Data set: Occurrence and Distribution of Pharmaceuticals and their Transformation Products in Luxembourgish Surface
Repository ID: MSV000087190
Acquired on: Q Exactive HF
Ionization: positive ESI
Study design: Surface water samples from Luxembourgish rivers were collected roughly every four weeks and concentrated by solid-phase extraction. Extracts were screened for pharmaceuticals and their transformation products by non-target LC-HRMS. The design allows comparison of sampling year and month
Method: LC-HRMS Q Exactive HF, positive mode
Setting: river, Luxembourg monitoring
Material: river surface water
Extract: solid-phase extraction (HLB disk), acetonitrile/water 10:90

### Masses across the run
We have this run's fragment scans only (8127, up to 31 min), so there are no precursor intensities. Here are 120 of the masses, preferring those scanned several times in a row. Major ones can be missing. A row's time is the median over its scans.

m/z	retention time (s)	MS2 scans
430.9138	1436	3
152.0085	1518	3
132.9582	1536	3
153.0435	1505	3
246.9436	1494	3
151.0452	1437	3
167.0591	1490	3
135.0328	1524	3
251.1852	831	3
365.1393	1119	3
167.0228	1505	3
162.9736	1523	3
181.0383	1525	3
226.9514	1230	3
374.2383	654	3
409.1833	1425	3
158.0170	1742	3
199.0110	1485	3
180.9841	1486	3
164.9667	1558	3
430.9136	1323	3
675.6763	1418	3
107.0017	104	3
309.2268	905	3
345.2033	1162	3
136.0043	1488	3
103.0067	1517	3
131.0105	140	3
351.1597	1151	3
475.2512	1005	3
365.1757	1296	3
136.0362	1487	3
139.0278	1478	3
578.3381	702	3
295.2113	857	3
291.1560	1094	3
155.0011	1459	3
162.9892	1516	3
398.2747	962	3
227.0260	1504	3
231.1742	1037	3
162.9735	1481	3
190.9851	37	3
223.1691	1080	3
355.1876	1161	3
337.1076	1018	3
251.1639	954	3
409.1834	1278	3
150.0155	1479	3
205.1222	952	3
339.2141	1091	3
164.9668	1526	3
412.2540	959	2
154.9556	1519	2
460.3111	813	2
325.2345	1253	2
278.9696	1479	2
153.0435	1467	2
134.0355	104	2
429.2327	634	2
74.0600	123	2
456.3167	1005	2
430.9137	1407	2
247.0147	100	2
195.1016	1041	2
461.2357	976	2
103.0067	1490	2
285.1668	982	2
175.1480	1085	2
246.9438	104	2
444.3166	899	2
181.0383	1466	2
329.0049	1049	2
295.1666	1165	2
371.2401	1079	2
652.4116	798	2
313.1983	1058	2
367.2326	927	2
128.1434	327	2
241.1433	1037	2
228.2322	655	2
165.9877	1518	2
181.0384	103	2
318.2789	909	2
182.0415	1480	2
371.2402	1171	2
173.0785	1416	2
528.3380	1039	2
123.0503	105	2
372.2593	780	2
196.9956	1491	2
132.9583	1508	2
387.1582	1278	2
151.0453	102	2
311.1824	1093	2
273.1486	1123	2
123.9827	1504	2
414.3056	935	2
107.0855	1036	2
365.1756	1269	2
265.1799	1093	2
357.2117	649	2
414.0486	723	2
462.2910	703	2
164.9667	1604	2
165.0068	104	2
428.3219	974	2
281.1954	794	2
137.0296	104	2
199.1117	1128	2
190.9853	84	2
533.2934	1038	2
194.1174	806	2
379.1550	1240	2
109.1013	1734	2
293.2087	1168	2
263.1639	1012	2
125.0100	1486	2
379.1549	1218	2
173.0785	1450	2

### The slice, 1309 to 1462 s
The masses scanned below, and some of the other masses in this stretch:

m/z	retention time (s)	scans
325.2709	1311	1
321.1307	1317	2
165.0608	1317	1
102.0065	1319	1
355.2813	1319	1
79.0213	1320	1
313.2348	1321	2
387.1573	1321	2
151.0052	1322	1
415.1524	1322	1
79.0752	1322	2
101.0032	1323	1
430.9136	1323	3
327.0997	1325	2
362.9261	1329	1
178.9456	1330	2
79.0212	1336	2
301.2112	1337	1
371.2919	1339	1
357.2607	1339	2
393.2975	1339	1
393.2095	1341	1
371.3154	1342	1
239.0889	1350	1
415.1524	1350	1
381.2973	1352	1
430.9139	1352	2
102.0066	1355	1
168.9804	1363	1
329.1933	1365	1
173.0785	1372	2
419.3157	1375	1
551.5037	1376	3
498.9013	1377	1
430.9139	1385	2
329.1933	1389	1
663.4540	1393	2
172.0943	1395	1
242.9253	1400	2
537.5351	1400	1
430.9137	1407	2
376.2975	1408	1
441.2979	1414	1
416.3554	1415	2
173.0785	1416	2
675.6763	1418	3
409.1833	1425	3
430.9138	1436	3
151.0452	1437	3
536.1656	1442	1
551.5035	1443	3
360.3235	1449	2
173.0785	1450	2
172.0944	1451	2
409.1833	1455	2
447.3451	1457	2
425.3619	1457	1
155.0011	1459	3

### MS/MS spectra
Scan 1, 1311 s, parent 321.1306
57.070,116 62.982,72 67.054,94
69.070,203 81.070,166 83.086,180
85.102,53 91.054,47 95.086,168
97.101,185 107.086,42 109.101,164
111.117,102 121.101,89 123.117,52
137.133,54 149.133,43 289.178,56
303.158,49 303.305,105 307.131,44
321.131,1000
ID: Ranked ion formulas (unconfirmed): C21H21OS+, score 0.77; C15H22NaO6+, score 0.08. Assuming C21H21OS+: assigned ions: 123.117 C9H15+, 121.101 C9H13+, 109.101 C8H13+, 107.086 C8H11+, 97.101 C7H13+, 95.086 C7H11+, 91.054 C7H7+, 85.102 C6H13+, 83.086 C6H11+, 81.070 C6H9+, 69.070 C5H9+, 67.054 C5H7+, 57.070 C4H9+.

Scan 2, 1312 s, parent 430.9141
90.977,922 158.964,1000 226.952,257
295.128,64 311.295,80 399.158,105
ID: Likely salt cluster ion. (p = 0.84)

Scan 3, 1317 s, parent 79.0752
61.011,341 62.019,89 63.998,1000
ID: Best ion formula, uncertain: C3H11O2+. This ion alone may not settle the call.

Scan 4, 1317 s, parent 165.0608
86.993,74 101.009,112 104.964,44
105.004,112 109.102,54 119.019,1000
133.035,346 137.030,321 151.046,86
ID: Probably not a sample metabolite as such: magnesium adduct ion, MgC4H13O5+. (p = 0.94)

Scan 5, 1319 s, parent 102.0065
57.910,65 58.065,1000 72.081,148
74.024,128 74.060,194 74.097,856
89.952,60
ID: No confident match or formula.

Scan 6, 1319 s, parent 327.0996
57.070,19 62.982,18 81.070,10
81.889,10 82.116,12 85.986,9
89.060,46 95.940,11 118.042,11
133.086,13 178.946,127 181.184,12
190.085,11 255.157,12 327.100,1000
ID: Small ions: 133.086 C6H13O3+, 89.060 C4H9O2+, 81.070 C6H9+, 57.070 C4H9+. Often a marker: 89.060 (polyethylene glycol unit); isomers are possible.

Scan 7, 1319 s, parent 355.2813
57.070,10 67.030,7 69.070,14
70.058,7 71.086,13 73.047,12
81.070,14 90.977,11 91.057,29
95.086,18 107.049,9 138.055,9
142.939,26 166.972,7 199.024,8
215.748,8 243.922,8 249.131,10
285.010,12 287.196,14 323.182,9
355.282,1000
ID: Small ions: 138.055 C7H8NO2+, 107.049 C7H7O+, 95.086 C7H11+, 81.070 C6H9+, 71.086 C5H11+, 69.070 C5H9+, 67.030 C3H3N2+, 57.070 C4H9+.

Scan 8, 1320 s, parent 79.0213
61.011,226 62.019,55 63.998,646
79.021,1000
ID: C2H6OS, seen as [M+H]+; assigned to Dimethyl sulfoxide, C[S+](C)[O-]. (p = 0.90).
Fragment ions:
- m/z 79.021 C2H7OS+ precursor
- m/z 61.011 C2H5S+ (H2O lost)
Candidates for C2H6OS [M+H]+, with the chance of each:
- Dimethyl sulfoxide, C[S+](C)[O-], p=90%
- not listed, p=10%

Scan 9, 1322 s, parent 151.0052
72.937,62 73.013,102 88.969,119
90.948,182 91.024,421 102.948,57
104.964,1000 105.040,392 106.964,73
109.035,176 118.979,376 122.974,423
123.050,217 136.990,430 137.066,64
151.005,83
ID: Probably not a sample metabolite as such: iron adduct ion, FeC3H11O3+. (p = 0.97)

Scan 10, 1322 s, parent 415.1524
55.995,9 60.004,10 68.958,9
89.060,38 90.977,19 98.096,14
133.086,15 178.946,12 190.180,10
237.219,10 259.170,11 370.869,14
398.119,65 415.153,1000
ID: Small ions: 133.086 C6H13O3+, 98.096 C6H12N+, 89.060 C4H9O2+. Often a marker: 133.086 (polyethylene glycol unit), 89.060 (polyethylene glycol unit); isomers are possible.

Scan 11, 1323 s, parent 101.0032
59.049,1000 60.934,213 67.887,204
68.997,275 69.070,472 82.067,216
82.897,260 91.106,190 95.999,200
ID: The ion is C2H6NaOS+. This ion alone may not settle the call.

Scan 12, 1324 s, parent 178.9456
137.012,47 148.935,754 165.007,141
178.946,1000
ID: Likely inorganic or metal-containing ion. This scan alone may not settle the call. (p = 0.78)

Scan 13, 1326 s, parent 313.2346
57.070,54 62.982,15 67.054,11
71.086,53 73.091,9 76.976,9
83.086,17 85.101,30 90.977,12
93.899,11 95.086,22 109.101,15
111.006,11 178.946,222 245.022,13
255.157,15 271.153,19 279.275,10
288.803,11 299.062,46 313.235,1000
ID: Small ions: 109.101 C8H13+, 95.086 C7H11+, 85.101 C6H13+, 83.086 C6H11+, 71.086 C5H11+, 57.070 C4H9+.

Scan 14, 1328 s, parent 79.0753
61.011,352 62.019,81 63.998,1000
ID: Best ion formula, uncertain: C3H11O2+. This ion alone may not settle the call.

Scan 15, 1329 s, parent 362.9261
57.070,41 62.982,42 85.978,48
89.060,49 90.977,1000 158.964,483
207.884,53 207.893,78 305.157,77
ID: Likely salt cluster ion. (p = 0.94)

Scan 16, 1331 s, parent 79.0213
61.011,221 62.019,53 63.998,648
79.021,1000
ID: C2H6OS, seen as [M+H]+; assigned to Dimethyl sulfoxide, C[S+](C)[O-]. (p = 0.90).
Fragment ions:
- m/z 79.021 C2H7OS+ precursor
- m/z 61.011 C2H5S+ (H2O lost)
Candidates for C2H6OS [M+H]+, with the chance of each:
- Dimethyl sulfoxide, C[S+](C)[O-], p=90%
- not listed, p=10%

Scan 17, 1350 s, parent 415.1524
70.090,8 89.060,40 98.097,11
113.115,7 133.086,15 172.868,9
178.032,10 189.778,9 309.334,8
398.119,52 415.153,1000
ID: Small ions: 133.086 C6H13O3+, 98.097 C6H12N+, 89.060 C4H9O2+. Often a marker: 133.086 (polyethylene glycol unit), 89.060 (polyethylene glycol unit); isomers are possible.

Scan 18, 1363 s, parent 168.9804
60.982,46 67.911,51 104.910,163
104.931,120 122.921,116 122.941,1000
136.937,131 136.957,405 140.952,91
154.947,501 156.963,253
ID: Likely inorganic or metal-containing ion. (p = 0.80)

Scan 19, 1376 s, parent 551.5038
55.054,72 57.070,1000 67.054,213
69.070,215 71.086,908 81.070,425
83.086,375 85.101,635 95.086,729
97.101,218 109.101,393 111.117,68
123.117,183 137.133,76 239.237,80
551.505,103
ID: The ion is C35H67O4+. (p = 1.00). Class: Glycerolipids.
Fragment ions:
- m/z 551.505 C35H67O4+ precursor
- m/z 239.237 C16H31O+
- m/z 137.133 C10H17+
- m/z 123.117 C9H15+
- m/z 111.117 C8H15+
- m/z 109.101 C8H13+
- m/z 97.101 C7H13+
- m/z 95.086 C7H11+
- m/z 85.101 C6H13+
- m/z 83.086 C6H11+
- m/z 81.070 C6H9+
- m/z 71.086 C5H11+
- m/z 69.070 C5H9+
- m/z 67.054 C5H7+
- m/z 57.070 C4H9+
- m/z 55.054 C4H7+

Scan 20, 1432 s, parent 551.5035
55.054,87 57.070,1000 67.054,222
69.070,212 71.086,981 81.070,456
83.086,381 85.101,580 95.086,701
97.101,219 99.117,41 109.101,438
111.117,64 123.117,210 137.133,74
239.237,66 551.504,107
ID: The ion is C35H67O4+. (p = 1.00). Class: Glycerolipids.
Fragment ions:
- m/z 551.504 C35H67O4+ precursor
- m/z 239.237 C16H31O+
- m/z 137.133 C10H17+
- m/z 123.117 C9H15+
- m/z 111.117 C8H15+
- m/z 109.101 C8H13+
- m/z 99.117 C7H15+
- m/z 97.101 C7H13+
- m/z 95.086 C7H11+
- m/z 85.101 C6H13+
- m/z 83.086 C6H11+
- m/z 81.070 C6H9+
- m/z 71.086 C5H11+
- m/z 69.070 C5H9+
- m/z 67.054 C5H7+
- m/z 57.070 C4H9+
- m/z 55.054 C4H7+

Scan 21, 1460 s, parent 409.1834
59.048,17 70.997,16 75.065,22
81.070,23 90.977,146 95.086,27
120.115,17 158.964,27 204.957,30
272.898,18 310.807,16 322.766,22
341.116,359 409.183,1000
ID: Small ions: 95.086 C7H11+, 81.070 C6H9+.

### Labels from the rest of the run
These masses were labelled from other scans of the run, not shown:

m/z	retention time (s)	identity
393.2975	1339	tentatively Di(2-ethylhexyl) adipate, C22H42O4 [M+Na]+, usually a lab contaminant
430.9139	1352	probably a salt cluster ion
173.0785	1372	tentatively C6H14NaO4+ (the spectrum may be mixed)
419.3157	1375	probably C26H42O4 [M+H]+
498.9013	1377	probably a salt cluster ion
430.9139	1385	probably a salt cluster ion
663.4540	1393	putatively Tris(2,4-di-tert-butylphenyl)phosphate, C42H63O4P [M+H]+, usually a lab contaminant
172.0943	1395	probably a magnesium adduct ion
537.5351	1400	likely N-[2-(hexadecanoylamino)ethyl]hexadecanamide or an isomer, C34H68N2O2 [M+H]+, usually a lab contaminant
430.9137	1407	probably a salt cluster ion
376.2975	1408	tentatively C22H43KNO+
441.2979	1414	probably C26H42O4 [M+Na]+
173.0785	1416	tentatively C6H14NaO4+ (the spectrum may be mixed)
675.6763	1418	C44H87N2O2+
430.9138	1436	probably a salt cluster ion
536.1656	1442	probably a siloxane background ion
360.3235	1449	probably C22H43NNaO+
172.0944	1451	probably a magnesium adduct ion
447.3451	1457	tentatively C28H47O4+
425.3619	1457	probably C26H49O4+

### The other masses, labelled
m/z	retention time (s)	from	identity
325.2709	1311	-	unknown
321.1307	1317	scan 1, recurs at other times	unknown (perhaps background, or a peak's tail)
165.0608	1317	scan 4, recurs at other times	probably a magnesium adduct ion (perhaps background, or a peak's tail)
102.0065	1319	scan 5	unknown
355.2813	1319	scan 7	unknown
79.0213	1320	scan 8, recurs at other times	Dimethyl sulfoxide, C2H6OS [M+H]+, usually a lab contaminant (perhaps background, or a peak's tail)
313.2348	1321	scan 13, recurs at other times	unknown (perhaps background, or a peak's tail)
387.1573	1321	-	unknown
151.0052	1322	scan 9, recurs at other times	probably an iron adduct ion (perhaps background, or a peak's tail)
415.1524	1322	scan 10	unknown
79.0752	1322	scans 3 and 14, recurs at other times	tentatively C3H11O2+ (perhaps background, or a peak's tail)
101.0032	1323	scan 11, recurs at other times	probably C2H6NaOS+ (perhaps background, or a peak's tail)
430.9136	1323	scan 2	probably a salt cluster ion
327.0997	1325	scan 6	unknown
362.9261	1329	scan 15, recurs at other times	probably a salt cluster ion (perhaps background, or a peak's tail)
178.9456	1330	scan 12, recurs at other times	probably an inorganic or metal-containing ion (perhaps background, or a peak's tail)
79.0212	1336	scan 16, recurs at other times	Dimethyl sulfoxide, C2H6OS [M+H]+, usually a lab contaminant (perhaps background, or a peak's tail)
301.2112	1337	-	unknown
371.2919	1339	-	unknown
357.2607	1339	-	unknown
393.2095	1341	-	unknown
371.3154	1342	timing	probably [M+H]+ of the molecule that gives 393.2975 (tentatively Di(2-ethylhexyl) adipate), usually a lab contaminant
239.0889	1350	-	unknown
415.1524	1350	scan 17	unknown
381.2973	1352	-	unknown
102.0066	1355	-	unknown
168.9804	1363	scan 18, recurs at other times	probably an inorganic or metal-containing ion (perhaps background, or a peak's tail)
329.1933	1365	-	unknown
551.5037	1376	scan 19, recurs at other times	C35H67O4+ (perhaps background, or a peak's tail)
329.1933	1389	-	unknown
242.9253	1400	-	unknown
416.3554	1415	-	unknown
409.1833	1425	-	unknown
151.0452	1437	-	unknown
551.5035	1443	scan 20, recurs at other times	C35H67O4+ (perhaps background, or a peak's tail)
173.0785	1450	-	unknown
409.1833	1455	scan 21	unknown
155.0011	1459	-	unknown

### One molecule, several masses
- At 1339 s, 2 masses probably come from one molecule, tentatively Di(2-ethylhexyl) adipate (C22H42O4), usually a lab contaminant: 393.2975 [M+Na]+ and 371.3154 [M+H]+.